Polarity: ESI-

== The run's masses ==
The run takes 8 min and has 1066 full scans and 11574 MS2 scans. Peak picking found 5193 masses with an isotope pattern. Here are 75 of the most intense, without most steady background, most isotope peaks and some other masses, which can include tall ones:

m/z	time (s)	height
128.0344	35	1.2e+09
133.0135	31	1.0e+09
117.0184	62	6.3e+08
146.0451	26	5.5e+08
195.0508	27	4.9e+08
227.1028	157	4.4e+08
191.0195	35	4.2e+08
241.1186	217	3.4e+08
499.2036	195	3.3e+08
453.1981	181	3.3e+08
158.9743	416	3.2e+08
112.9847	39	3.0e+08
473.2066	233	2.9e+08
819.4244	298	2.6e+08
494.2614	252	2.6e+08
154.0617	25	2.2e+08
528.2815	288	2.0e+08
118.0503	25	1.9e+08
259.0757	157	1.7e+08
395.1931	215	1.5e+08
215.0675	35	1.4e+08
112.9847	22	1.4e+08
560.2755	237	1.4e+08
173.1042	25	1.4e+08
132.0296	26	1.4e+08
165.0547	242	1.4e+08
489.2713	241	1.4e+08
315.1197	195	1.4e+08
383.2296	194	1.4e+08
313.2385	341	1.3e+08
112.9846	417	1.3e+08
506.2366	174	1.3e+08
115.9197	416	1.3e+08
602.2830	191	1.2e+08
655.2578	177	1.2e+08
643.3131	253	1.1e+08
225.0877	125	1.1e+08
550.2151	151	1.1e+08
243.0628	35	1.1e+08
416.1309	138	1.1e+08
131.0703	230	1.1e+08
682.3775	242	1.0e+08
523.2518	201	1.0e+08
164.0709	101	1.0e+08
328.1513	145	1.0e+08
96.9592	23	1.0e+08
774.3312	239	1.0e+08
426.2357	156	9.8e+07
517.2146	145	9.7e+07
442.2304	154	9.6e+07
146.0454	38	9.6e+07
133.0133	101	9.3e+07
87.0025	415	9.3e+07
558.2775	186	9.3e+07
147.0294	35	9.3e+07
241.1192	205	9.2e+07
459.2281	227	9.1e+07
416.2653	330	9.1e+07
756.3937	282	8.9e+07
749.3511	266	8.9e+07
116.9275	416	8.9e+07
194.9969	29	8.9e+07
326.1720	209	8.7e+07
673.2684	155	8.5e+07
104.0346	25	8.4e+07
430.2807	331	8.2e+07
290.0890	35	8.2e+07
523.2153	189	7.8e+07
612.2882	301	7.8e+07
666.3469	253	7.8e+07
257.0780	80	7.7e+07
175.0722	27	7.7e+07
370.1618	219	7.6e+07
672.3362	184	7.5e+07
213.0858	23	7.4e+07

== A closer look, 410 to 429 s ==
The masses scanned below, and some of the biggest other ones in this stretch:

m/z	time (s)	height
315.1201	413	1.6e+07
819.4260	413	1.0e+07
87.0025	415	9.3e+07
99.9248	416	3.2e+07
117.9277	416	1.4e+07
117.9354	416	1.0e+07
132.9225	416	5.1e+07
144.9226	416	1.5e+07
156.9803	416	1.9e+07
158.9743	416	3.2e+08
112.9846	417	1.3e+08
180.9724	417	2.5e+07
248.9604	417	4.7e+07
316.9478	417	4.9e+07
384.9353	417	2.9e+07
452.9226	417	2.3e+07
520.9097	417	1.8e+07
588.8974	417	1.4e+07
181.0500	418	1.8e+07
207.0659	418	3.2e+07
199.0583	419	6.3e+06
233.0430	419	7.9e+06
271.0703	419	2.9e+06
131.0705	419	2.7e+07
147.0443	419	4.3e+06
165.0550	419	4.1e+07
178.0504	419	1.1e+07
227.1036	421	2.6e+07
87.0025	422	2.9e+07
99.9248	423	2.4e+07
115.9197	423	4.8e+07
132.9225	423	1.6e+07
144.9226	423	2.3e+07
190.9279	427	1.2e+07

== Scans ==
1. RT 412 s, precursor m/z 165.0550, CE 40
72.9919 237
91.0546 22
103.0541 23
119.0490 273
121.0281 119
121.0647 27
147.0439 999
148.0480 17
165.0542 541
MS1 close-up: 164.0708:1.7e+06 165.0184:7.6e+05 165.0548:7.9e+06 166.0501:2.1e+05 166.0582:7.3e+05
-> Level 2: 3-phenyllactic acid | C9H10O3 | [M-H]- | O=C(O)C(O)Cc1ccccc1 The spectrum does not separate it from Tropic acid (O=C(O)C(CO)c1ccccc1).
Peak formulas, by exact mass: 165.0542 precursor; 147.0439 C9H7O2- loss of H2O; 119.0490 C8H7O- loss of CH2O2; 103.0541 C8H7- loss of CH2O3; 91.0546 C7H7- loss of C2H2O3; 72.9919 C2HO3- loss of C7H8

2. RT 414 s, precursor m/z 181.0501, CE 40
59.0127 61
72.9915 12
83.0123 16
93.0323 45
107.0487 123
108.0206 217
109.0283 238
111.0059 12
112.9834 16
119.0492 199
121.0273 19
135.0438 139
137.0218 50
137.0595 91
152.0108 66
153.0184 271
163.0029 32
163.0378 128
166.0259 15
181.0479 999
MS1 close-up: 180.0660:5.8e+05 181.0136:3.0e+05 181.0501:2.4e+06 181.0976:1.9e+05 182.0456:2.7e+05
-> The ion is C9H9O4-. (p = 1.00). Likely class: Benzene and substituted derivatives.
Peak formulas, by exact mass: 181.0479 precursor; 163.0378 C9H7O3- loss of H2O; 153.0184 C7H5O4- loss of C2H4; 137.0595 C8H9O2- loss of CO2; 135.0438 C8H7O2- loss of CH2O2; 121.0273 C7H5O2- loss of C2H4O2; 119.0492 C8H7O- loss of CH2O3; 109.0283 C6H5O2- loss of C3H4O2; 107.0487 C7H7O- loss of C2H2O3; 83.0123 C4H3O2- loss of C5H6O2; 72.9915 C2HO3-; 59.0127 C2H3O2-

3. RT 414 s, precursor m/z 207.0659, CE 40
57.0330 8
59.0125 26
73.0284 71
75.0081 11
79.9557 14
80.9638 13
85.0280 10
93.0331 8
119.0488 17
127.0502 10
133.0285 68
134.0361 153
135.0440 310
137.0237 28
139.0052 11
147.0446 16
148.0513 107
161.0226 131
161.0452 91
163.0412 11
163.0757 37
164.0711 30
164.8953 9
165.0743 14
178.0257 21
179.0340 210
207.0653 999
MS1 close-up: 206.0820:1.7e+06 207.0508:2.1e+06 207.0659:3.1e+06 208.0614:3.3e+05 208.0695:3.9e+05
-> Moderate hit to Ethyl caffeate, O(CC)C(=O)C=Cc1ccc(O)c(O)c1; C11H12O4 as [M-H]-. The formula is firmer than the structure.
Peak formulas, by exact mass: 207.0653 precursor; 179.0340 C9H7O4- loss of C2H4; 161.0226 C9H5O3- loss of C2H6O; 137.0237 C7H5O3- loss of C4H6O; 135.0440 C8H7O2- loss of C3H4O2; 133.0285 C8H5O2- loss of C3H6O2; 93.0331 C6H5O-; 75.0081 C2H3O3-

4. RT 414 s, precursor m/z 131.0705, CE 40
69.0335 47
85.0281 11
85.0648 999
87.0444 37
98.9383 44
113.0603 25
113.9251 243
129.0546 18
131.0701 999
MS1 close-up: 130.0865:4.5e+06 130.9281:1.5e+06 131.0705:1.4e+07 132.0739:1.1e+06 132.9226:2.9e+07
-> The ion is C6H11O3-. (p = 1.00).
Peak formulas, by exact mass: 131.0701 precursor; 85.0648 C5H9O- loss of CH2O2; 69.0335 C4H5O- loss of C2H6O2

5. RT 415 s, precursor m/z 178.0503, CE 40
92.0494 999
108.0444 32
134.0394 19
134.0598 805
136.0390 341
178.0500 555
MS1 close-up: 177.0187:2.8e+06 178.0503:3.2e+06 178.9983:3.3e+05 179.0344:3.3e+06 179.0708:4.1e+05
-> C9H8NO3-; most likely C9H9NO3 as [M-H]-. No structure assigned. (p = 1.00).
Peak formulas, by exact mass: 178.0500 precursor; 136.0390 C7H6NO2- loss of C2H2O; 134.0598 C8H8NO- loss of CO2; 92.0494 C6H6N- loss of C3H2O3
Ranked candidates for C9H9NO3 [M-H]-: N-Acetylanthranilic acid, CC(=O)Nc1ccccc1C(=O)O, p=44%; 4-Acetamidobenzoic acid, CC(=O)Nc1ccc(C(=O)O)cc1, p=19%; something else, p=37%

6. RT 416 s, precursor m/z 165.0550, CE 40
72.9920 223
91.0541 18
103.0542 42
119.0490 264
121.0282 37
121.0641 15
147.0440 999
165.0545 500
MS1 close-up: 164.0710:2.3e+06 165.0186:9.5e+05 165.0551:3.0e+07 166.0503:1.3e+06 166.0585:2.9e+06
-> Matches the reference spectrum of 3-phenyllactic acid. Formula C9H10O3, ion [M-H]-, structure O=C(O)C(O)Cc1ccccc1. The spectrum does not separate it from Tropic acid (O=C(O)C(CO)c1ccccc1). (Phenylpropanoids and polyketides / Phenylpropanoic acids).
Peak formulas, by exact mass: 165.0545 precursor; 147.0440 C9H7O2- loss of H2O; 119.0490 C8H7O- loss of CH2O2; 103.0542 C8H7- loss of CH2O3; 91.0541 C7H7- loss of C2H2O3; 72.9920 C2HO3- loss of C7H8

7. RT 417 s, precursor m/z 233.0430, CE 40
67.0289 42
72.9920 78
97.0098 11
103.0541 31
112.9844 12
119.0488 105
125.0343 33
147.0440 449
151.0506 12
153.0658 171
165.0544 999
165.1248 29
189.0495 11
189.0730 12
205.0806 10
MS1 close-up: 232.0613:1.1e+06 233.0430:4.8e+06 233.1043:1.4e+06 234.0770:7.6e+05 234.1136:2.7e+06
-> Comes out with scan 1, and the two masses fit one molecule, C9H10O3, as [M-H]- there and [M-H+HCOONa]- here. 3-phenyllactic acid, O=C(O)C(O)Cc1ccccc1; C9H10O3, [M-H+HCOONa]-. No standard was run. Another ion of the same compound would help confirm this. (p = 0.90).
Peak formulas, by exact mass: 165.0544 C9H9O3- loss of CHNaO2; 147.0440 C9H7O2- loss of CH3NaO3; 119.0488 C8H7O- (*C(O)Cc1ccccc1); 72.9920 C2HO3-

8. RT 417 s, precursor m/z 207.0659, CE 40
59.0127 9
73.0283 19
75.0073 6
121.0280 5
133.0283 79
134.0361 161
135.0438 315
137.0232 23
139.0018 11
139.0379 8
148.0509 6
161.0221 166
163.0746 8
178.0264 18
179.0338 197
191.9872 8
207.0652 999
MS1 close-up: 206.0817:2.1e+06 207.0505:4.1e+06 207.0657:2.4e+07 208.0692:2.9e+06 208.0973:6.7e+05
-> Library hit: Ethyl caffeate; C11H12O4; [M-H]-; O(CC)C(=O)C=Cc1ccc(O)c(O)c1. Compound class: Phenylpropanoids and polyketides > Cinnamic acids and derivatives.
Peak formulas, by exact mass: 207.0652 precursor; 179.0338 C9H7O4- caffeate; 161.0221 C9H5O3- loss of C2H6O; 139.0379 C7H7O3- loss of C4H4O; 137.0232 C7H5O3- loss of C4H6O; 135.0438 C8H7O2- (*C=Cc1ccc(O)c(O)c1); 133.0283 C8H5O2- (*C=Cc1ccc(O)c(O)c1); 121.0280 C7H5O2- loss of C4H6O2; 75.0073 C2H3O3-

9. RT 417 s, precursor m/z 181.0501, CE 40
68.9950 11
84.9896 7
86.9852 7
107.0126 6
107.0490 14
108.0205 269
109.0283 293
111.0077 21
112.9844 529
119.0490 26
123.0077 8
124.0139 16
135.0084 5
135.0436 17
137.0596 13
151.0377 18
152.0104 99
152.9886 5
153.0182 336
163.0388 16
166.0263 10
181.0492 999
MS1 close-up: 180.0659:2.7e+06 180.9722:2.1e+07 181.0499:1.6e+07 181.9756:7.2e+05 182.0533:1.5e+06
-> The ion is C9H9O4-. (p = 1.00) Likely class: Benzene and substituted derivatives. The spectrum may be mixed.
Peak formulas, by exact mass: 181.0492 precursor; 153.0182 C7H5O4- loss of C2H4; 119.0490 C8H7O- loss of CH2O3; 111.0077 C5H3O3- loss of C4H6O; 109.0283 C6H5O2- loss of C3H4O2

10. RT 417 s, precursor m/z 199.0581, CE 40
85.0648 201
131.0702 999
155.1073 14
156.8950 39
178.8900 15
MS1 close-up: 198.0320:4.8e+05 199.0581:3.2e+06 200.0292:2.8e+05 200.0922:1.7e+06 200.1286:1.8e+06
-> Ion formula probably C7H12NaO5-. Another ion of the same compound would help confirm this. (p = 0.62).
Peak formulas, by exact mass: 131.0702 C6H11O3- loss of CHNaO2; 85.0648 C5H9O-

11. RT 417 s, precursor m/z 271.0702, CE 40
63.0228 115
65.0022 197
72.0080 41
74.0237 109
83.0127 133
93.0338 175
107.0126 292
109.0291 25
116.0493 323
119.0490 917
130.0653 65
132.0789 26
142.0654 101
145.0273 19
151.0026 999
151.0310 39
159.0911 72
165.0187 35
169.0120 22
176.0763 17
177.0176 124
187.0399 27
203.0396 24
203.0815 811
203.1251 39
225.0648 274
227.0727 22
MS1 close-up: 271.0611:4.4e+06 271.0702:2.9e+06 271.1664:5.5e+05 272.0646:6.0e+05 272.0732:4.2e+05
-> Fragments with one fitting formula: 159.0911 C10H11N2-, 142.0654 C10H8N-, 130.0653 C9H8N-, 116.0493 C8H6N-, 74.0237 C2H4NO2-. Candidate ion formulas, none certain: C14H11N2O4-, score 0.46. The spectrum may be mixed.

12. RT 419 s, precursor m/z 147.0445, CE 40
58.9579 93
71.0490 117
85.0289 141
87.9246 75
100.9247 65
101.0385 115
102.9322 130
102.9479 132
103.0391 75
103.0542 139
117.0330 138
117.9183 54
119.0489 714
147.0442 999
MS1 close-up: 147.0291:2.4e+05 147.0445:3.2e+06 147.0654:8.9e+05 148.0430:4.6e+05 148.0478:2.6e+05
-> The ion is C9H7O2-. Possibly formed in the source. (p = 1.00).
Peak formulas, by exact mass: 147.0442 precursor; 119.0489 C8H7O- loss of CO; 117.0330 C8H5O- loss of CH2O; 103.0542 C8H7- loss of CO2; 101.0385 C8H5- loss of CH2O2

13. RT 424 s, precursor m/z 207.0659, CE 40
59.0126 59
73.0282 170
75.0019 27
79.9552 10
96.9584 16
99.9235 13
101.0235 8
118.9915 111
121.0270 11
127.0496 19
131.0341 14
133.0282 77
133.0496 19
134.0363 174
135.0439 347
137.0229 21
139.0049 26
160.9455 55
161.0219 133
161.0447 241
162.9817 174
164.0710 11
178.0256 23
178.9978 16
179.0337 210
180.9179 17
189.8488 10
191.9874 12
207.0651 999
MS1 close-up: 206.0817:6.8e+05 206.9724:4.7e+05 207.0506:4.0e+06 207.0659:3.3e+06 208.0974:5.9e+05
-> The ion is C11H11O4-. (p = 1.00). Likely class: Cinnamic acids and derivatives.
Peak formulas, by exact mass: 207.0651 precursor; 179.0337 C9H7O4- loss of C2H4; 161.0219 C9H5O3- loss of C2H6O; 137.0229 C7H5O3- loss of C4H6O; 135.0439 C8H7O2- loss of C3H4O2; 133.0282 C8H5O2- loss of C3H6O2; 131.0341 C5H7O4- loss of C6H4; 73.0282 C3H5O2-; 59.0126 C2H3O2-

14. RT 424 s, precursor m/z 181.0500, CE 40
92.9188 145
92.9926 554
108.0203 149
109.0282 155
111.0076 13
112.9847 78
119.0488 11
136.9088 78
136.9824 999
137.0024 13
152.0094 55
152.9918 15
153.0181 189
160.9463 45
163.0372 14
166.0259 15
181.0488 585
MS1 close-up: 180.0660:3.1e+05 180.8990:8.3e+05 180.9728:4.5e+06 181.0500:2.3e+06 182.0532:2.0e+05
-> The ion is C9H9O4-. Much of the strong signal is not assigned to this ion. The spectrum may be mixed.

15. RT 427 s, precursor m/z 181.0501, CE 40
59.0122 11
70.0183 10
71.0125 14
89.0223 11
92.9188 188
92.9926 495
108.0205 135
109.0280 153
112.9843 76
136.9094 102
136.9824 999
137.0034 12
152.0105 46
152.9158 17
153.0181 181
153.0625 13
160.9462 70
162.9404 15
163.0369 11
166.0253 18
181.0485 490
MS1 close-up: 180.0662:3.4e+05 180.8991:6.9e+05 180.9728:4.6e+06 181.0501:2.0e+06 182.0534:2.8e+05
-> The ion is C9H9O4-. Much of the strong signal is not assigned to this ion. The spectrum may be mixed.

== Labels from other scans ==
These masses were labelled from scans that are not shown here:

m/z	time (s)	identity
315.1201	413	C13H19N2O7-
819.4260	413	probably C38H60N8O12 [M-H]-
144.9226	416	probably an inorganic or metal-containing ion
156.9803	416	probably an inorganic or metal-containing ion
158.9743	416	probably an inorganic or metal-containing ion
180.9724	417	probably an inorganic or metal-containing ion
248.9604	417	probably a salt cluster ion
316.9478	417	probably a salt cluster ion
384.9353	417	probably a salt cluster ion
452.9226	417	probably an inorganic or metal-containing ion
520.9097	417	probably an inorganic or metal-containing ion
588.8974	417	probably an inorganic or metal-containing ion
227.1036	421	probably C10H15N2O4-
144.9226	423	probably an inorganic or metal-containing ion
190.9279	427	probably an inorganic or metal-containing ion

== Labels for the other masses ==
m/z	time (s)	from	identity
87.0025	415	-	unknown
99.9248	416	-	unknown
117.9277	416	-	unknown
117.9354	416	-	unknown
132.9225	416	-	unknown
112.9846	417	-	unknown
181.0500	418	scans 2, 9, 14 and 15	C9H9O4-
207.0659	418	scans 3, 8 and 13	putatively Ethyl caffeate, C11H12O4 [M-H]-
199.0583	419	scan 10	tentatively C7H12NaO5-
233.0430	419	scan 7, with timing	probably [M-H+HCOONa]- of the molecule that gives 165.0550 (putatively 3-phenyllactic acid or an isomer)
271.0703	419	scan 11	unknown
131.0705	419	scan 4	C6H11O3-
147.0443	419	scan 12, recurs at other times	C9H7O2- (perhaps background, or a peak's tail)
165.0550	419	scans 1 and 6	putatively 3-phenyllactic acid or an isomer, C9H10O3 [M-H]-
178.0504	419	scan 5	probably C9H9NO3 [M-H]-
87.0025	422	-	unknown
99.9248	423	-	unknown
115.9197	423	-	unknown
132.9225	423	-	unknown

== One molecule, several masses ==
- At 419 s, 2 masses probably come from one molecule, putatively 3-phenyllactic acid or an isomer (C9H10O3): 165.0550 [M-H]- and 233.0430 [M-H+HCOONa]-.